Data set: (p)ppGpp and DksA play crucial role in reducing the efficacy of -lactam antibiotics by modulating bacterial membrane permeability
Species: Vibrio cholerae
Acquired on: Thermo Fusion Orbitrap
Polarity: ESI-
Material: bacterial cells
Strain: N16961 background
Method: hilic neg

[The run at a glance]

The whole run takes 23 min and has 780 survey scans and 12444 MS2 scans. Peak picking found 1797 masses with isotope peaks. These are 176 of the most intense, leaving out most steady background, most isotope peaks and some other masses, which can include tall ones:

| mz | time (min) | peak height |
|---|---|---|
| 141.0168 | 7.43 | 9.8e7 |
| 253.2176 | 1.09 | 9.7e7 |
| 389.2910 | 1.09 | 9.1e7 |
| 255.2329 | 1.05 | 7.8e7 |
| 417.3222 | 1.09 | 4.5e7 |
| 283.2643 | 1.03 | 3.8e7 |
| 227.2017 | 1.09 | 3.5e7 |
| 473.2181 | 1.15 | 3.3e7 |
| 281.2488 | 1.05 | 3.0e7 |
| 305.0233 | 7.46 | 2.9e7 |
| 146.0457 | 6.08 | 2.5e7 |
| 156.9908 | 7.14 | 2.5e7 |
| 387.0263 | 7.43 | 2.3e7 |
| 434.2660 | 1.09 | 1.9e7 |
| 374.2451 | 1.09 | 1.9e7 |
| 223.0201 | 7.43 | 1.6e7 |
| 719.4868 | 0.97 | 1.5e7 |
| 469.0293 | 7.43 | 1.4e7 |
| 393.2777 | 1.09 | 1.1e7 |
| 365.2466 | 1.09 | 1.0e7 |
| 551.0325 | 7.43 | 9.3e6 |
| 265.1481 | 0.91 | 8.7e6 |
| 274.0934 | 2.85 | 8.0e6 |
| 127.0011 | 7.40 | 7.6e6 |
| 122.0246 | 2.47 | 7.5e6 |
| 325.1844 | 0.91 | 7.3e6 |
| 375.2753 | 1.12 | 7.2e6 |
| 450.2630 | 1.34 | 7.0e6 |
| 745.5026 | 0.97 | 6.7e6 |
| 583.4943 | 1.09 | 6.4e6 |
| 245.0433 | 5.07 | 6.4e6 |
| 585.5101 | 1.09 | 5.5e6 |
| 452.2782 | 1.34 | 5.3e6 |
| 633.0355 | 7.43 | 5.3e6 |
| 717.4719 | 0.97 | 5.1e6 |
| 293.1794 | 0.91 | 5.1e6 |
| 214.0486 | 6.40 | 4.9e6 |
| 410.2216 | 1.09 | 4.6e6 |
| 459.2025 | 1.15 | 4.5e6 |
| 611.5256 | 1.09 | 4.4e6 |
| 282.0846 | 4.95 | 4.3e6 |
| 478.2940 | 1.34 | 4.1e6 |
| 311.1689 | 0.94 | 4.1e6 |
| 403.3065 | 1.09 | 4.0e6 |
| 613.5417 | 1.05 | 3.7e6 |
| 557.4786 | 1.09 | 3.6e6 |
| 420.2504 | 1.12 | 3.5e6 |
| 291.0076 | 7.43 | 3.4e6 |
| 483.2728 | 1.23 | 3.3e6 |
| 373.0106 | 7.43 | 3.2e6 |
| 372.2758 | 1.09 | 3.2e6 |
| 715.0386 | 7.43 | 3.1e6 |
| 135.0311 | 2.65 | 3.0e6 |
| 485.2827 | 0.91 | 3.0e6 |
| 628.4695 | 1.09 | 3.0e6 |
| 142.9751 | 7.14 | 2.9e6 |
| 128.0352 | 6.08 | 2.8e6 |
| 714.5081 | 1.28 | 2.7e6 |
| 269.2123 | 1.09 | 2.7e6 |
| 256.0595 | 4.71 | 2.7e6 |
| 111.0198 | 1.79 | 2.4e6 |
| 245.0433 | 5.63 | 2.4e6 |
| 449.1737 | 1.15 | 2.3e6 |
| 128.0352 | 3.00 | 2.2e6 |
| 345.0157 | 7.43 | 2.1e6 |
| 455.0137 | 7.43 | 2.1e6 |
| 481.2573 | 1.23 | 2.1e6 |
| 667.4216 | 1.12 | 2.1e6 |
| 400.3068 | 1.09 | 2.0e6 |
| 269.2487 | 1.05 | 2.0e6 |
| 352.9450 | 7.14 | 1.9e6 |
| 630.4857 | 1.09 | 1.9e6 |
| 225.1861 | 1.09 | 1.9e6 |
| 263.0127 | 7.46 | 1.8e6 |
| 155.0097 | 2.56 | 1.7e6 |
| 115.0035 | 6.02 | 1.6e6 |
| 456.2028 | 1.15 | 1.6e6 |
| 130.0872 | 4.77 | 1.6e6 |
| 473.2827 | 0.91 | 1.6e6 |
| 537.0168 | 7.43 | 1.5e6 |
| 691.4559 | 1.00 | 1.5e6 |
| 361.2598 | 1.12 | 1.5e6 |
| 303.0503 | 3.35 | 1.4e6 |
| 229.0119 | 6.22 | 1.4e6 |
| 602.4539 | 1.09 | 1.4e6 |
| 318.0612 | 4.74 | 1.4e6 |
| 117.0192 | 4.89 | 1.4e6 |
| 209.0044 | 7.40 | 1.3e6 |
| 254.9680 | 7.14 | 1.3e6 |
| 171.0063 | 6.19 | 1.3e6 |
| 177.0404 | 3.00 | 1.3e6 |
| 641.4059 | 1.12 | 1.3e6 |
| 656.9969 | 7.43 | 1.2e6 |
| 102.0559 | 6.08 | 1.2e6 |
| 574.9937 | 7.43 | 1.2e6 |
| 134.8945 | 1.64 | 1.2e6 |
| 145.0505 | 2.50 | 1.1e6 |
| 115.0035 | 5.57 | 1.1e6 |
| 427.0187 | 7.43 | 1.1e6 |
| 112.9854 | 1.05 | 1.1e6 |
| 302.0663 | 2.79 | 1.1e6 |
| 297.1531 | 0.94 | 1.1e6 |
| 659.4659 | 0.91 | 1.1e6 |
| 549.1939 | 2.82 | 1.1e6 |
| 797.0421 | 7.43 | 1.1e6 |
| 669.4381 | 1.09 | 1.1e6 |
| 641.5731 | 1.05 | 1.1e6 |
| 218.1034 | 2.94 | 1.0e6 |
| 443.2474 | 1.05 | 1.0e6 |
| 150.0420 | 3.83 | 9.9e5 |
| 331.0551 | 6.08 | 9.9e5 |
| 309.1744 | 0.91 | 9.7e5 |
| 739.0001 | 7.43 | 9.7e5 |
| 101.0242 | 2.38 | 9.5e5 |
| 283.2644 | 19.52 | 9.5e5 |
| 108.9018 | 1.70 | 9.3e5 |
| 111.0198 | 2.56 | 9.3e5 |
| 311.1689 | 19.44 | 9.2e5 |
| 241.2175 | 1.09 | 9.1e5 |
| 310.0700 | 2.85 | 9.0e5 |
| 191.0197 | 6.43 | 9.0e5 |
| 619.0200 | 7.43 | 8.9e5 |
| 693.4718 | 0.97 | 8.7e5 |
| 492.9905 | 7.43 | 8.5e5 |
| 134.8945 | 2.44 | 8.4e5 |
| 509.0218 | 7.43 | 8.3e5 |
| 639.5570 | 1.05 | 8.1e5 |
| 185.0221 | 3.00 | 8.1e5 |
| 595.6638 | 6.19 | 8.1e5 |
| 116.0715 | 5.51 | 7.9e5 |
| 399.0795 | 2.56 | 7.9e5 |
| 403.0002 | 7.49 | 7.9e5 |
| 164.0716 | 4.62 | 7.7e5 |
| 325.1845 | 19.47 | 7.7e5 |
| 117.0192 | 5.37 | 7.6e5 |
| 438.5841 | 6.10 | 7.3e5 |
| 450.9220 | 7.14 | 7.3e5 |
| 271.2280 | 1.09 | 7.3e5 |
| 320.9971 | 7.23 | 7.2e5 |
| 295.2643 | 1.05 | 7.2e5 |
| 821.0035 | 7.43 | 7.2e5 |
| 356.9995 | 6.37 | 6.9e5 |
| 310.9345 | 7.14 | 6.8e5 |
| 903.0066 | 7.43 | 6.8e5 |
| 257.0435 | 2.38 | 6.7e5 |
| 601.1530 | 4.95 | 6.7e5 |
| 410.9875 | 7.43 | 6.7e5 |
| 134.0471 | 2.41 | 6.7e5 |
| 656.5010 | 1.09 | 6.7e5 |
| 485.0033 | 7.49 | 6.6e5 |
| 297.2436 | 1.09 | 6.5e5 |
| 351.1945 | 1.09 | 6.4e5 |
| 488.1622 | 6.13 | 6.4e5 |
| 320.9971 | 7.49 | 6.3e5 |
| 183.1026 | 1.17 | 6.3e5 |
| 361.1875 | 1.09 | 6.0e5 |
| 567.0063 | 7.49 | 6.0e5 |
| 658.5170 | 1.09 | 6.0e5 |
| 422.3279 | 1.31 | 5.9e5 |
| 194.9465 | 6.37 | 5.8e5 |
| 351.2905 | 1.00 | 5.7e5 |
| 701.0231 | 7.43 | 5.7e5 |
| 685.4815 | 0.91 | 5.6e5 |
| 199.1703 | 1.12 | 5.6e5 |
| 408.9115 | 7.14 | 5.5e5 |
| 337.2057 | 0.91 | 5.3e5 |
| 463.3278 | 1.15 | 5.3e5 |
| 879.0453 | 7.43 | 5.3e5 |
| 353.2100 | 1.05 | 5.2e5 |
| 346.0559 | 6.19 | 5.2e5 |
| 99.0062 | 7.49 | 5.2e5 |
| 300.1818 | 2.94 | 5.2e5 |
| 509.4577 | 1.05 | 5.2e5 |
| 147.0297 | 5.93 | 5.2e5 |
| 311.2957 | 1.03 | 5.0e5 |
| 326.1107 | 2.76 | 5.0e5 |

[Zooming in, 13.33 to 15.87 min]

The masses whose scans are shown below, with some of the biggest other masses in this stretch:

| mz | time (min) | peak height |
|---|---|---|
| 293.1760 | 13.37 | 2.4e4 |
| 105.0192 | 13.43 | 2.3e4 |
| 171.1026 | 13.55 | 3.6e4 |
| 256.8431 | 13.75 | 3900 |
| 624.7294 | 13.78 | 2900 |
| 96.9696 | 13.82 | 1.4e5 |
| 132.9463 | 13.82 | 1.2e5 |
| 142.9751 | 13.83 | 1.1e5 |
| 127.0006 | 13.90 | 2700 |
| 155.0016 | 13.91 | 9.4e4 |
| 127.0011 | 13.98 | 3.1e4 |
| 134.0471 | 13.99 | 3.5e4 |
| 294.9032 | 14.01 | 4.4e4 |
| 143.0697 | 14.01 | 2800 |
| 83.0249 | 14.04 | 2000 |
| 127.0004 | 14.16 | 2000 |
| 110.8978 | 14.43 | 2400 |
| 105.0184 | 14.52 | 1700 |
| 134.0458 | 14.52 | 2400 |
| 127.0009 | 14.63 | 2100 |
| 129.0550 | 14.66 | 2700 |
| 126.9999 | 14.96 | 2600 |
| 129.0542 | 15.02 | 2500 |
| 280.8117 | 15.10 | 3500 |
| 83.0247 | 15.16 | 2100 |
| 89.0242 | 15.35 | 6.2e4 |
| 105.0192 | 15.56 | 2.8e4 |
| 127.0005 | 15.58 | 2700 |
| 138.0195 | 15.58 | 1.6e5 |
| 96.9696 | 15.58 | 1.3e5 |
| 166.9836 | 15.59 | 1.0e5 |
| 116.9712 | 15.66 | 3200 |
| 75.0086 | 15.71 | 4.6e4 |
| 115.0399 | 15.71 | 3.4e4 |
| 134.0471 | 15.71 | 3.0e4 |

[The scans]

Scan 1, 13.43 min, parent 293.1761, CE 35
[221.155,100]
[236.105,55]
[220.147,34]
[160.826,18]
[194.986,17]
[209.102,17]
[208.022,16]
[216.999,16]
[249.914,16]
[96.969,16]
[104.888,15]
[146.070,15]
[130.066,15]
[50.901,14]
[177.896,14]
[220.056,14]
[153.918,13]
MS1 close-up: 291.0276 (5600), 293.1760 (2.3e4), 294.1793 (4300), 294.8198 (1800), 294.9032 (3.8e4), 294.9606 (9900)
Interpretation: The ion is C17H25O4-. Much of the strong signal is not assigned to this ion.

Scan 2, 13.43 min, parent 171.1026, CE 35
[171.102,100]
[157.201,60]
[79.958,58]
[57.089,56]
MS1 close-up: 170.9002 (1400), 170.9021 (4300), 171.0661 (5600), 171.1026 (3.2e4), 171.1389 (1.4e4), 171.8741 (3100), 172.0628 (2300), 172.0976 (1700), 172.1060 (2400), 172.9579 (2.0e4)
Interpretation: Tentative composition C9H15O3-. Much of the strong signal is not assigned to this ion.

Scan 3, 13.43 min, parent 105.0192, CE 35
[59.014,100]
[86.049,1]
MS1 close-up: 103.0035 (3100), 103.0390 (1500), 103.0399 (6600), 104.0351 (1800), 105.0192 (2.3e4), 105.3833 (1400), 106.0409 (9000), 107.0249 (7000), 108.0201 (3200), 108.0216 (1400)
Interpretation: The ion is C3H5O4-. This scan alone may not settle the call. Estimated probability 0.98.
Peak formulas, by exact mass: 59.014: C2H3O2- (loss of CH2O2)

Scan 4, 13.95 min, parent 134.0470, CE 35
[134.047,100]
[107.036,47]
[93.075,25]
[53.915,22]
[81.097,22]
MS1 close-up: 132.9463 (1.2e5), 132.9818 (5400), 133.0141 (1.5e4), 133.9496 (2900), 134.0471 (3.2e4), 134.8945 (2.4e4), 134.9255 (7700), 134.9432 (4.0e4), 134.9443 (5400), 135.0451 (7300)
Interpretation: The ion is C5H4N5-. This scan alone may not settle the call.

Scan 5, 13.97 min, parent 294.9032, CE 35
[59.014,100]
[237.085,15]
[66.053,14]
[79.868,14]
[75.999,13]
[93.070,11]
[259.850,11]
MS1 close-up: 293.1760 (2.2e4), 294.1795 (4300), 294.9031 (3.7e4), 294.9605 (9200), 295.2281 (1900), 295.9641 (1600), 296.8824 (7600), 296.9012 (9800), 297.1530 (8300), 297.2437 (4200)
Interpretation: Reads as salt cluster ion (C4H6O8ClK2-). This scan alone may not settle the call. Estimated probability 0.94.

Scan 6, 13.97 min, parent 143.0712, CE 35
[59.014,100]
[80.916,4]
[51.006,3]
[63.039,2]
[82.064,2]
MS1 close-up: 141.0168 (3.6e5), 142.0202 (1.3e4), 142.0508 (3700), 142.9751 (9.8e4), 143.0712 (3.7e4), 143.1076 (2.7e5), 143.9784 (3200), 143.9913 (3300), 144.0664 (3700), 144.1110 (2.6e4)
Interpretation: Tentative composition C7H11O3-. Estimated probability 0.70. The spectrum may be mixed.
Peak formulas, by exact mass: 59.014: C2H3O2- (loss of C5H8O)

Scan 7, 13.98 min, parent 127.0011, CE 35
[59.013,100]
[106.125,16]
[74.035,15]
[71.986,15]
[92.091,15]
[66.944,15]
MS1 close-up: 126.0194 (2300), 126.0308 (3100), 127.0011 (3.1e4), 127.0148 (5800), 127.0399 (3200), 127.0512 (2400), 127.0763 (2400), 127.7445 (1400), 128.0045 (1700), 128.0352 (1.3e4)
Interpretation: Tentative composition C3H4NaO4-. This ion alone may not settle the call. Estimated probability 0.82.
Peak formulas, by exact mass: 59.013: C2H3O2- (loss of CHNaO2)

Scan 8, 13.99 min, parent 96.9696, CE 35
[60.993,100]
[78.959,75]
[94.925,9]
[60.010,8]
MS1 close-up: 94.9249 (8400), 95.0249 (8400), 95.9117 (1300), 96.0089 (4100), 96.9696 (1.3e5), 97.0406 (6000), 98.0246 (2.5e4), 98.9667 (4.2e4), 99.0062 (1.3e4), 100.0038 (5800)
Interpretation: Likely formula CH3ClO3 ([M-H]-, ion CH2ClO3-). This scan alone may not settle the call. Estimated probability 0.80.
Peak formulas, by exact mass: 60.993: CHO3- (loss of HCl) | 78.959: CClO2- (loss of H2O)
Ranked candidates: chloromethanetriol, OC(O)(O)Cl as [M-H]-: 0.21 | Carbonic acid, O=C(O)O as [M+Cl]-: 0.05 | something else: 0.74

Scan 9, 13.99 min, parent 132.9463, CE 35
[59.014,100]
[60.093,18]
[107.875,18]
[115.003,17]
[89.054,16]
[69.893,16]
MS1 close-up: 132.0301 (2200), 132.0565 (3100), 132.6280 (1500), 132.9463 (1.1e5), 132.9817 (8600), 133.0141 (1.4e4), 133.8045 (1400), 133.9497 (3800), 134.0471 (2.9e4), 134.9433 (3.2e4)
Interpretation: Unknown.

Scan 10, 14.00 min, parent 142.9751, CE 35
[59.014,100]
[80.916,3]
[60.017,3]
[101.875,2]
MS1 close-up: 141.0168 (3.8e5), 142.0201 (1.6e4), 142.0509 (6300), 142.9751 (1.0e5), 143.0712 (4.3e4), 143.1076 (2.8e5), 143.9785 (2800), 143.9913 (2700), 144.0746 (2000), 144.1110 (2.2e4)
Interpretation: Tentative composition C2H4ClO5-. This ion alone may not settle the call. Estimated probability 0.75. The spectrum may be mixed.

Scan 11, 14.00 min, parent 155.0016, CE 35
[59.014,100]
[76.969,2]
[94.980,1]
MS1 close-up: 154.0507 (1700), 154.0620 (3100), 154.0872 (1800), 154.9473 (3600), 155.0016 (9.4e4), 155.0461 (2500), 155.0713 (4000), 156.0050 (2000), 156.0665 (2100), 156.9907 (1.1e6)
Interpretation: Tentative composition C3H7O5S-. The call may need more than this one scan. Estimated probability 0.78.
Peak formulas, by exact mass: 59.014: C2H3O2- (loss of CH4O3S)
Ranked candidates for C3H8O5S [M-H]-: LLQ, O=S(=O)(O)CC(O)CO: 0.45 | 2,2-dihydroxypropane-1-sulfonic acid, CC(O)(O)CS(=O)(=O)O: 0.03 | something else: 0.52

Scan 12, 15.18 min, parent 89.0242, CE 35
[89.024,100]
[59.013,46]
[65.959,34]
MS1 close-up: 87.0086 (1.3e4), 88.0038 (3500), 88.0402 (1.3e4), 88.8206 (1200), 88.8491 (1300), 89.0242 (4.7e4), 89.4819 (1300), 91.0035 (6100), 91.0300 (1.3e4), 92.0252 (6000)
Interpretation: The ion is C3H5O3-. May be an in-source fragment. Estimated probability 0.95.
Peak formulas, by exact mass: 59.013: C2H3O2- (loss of CH2O) | 89.024: C3H5O3- (precursor)

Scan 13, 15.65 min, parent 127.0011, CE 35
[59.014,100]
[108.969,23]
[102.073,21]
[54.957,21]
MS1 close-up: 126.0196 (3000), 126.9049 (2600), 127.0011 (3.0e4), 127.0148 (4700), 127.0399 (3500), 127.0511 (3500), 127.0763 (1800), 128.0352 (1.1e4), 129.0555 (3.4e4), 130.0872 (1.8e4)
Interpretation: Likely formula C3H6O4 ([M+Na-2H]-, ion C3H4NaO4-). This ion alone may not settle the call. Estimated probability 0.74.
Peak formulas, by exact mass: 59.014: C2H3O2- (loss of CHNaO2)

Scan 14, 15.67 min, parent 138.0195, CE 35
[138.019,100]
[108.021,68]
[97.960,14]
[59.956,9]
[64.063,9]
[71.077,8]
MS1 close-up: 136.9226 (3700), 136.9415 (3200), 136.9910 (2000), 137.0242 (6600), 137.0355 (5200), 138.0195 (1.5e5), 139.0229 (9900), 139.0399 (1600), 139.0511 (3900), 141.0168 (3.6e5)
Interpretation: Likely formula C6H5NO3 ([M-H]-, ion C6H4NO3-).

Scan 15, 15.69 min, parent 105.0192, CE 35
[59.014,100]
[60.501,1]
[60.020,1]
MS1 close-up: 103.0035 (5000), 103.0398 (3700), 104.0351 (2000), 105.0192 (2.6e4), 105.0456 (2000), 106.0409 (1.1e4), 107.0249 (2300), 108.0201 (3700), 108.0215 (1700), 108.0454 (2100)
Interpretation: The ion is C3H5O4-. This scan alone may not settle the call. Estimated probability 0.98.
Peak formulas, by exact mass: 59.014: C2H3O2- (loss of CH2O2)

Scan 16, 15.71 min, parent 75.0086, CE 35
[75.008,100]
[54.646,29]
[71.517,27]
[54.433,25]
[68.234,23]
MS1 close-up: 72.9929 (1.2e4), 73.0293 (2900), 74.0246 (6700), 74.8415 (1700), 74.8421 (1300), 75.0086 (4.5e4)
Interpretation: The ion is C2H3O3-. This scan alone may not settle the call.

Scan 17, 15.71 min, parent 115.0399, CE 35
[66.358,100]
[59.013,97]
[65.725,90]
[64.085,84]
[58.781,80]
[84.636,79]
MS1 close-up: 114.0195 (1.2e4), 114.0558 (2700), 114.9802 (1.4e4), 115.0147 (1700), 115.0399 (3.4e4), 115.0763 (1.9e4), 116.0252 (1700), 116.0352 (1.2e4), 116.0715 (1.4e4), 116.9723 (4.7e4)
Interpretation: The ion is C5H7O3-. This scan alone may not settle the call. Much of the strong signal is not assigned to this ion. The spectrum may be mixed.

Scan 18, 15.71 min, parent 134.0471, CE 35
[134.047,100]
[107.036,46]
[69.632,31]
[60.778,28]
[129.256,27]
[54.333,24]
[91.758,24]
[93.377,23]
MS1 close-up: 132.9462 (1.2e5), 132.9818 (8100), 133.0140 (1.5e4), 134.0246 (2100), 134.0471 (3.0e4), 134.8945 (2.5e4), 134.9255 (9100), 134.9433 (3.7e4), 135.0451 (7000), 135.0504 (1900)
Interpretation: The ion is C5H4N5-. This scan alone may not settle the call. Much of the strong signal is not assigned to this ion.

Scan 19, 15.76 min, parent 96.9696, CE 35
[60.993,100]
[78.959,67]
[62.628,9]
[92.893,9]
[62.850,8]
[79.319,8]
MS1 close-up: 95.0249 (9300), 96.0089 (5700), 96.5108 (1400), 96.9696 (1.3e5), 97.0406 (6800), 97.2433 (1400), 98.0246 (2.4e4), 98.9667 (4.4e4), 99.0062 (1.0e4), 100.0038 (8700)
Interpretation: Likely formula CH3ClO3 ([M-H]-, ion CH2ClO3-). This scan alone may not settle the call. Estimated probability 0.79.
Peak formulas, by exact mass: 60.993: CHO3- (loss of HCl) | 78.959: CClO2- (loss of H2O)
Ranked candidates: chloromethanetriol, OC(O)(O)Cl as [M-H]-: 0.23 | Carbonic acid, O=C(O)O as [M+Cl]-: 0.06 | something else: 0.71

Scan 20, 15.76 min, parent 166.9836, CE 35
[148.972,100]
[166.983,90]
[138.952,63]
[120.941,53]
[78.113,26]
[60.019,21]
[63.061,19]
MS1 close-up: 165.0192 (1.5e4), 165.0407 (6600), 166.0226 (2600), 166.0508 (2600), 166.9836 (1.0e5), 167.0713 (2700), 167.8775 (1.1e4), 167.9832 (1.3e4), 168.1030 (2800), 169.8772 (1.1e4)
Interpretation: Likely inorganic or metal-containing ion. This scan alone may not settle the call. Estimated probability 0.78.

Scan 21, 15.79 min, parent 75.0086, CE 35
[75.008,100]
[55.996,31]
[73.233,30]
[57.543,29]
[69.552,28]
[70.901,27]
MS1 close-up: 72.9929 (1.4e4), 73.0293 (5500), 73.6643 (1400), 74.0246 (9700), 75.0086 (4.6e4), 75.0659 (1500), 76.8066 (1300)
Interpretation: The ion is C2H3O3-. This scan alone may not settle the call. Much of the strong signal is not assigned to this ion.

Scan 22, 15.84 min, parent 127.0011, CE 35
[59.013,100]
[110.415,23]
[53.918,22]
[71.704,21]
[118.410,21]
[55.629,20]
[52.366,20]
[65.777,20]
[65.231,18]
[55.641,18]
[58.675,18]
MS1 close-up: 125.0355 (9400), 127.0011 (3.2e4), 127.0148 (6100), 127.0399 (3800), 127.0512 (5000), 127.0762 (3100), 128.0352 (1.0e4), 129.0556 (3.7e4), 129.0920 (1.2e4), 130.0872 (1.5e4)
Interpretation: Tentative composition C3H4NaO4-. This ion alone may not settle the call. Much of the strong signal is not assigned to this ion.

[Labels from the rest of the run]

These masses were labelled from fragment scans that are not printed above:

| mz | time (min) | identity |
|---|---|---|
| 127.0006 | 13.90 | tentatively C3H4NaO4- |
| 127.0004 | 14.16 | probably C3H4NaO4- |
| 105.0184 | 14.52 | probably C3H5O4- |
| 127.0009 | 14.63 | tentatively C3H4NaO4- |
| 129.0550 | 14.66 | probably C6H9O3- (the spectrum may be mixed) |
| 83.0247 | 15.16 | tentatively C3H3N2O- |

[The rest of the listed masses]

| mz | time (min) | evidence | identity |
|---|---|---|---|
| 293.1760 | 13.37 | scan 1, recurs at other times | probably C17H25O4- (the spectrum may be mixed) (perhaps background, or a peak's tail) |
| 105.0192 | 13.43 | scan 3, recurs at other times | probably C3H5O4- (perhaps background, or a peak's tail) |
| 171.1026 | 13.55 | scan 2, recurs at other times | tentatively C9H15O3- (the spectrum may be mixed) (perhaps background, or a peak's tail) |
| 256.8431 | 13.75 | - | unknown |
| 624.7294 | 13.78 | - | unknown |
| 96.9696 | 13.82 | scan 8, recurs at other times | probably CH3ClO3 [M-H]- (perhaps background, or a peak's tail) |
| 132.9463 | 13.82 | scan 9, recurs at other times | unknown (perhaps background, or a peak's tail) |
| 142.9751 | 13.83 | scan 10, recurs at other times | tentatively C2H4ClO5- (the spectrum may be mixed) (perhaps background, or a peak's tail) |
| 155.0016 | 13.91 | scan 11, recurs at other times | tentatively C3H7O5S- (perhaps background, or a peak's tail) |
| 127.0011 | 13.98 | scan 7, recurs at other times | tentatively C3H4NaO4- (perhaps background, or a peak's tail) |
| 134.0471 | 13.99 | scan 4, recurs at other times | probably C5H4N5- (perhaps background, or a peak's tail) |
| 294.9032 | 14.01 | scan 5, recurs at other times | probably a salt cluster ion (perhaps background, or a peak's tail) |
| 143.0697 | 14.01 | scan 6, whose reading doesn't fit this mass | unknown |
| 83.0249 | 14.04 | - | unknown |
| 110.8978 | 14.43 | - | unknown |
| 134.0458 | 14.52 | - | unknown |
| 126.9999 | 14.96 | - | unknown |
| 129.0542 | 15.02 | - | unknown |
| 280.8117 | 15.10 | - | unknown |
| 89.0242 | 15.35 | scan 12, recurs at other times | probably C3H5O3- (perhaps background, or a peak's tail) |
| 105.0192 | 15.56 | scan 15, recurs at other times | probably C3H5O4- (perhaps background, or a peak's tail) |
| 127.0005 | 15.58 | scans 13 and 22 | probably C3H6O4 [M+Na-2H]- |
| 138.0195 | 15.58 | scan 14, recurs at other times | probably C6H5NO3 [M-H]- (perhaps background, or a peak's tail) |
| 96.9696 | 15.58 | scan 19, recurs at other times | probably CH3ClO3 [M-H]- (perhaps background, or a peak's tail) |
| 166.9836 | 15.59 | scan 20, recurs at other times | probably an inorganic or metal-containing ion (perhaps background, or a peak's tail) |
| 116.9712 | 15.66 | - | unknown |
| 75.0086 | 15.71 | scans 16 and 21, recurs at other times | probably C2H3O3- (perhaps background, or a peak's tail) |
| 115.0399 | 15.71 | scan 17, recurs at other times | probably C5H7O3- (the spectrum may be mixed) (perhaps background, or a peak's tail) |
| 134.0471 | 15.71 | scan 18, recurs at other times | probably C5H4N5- (the spectrum may be mixed) (perhaps background, or a peak's tail) |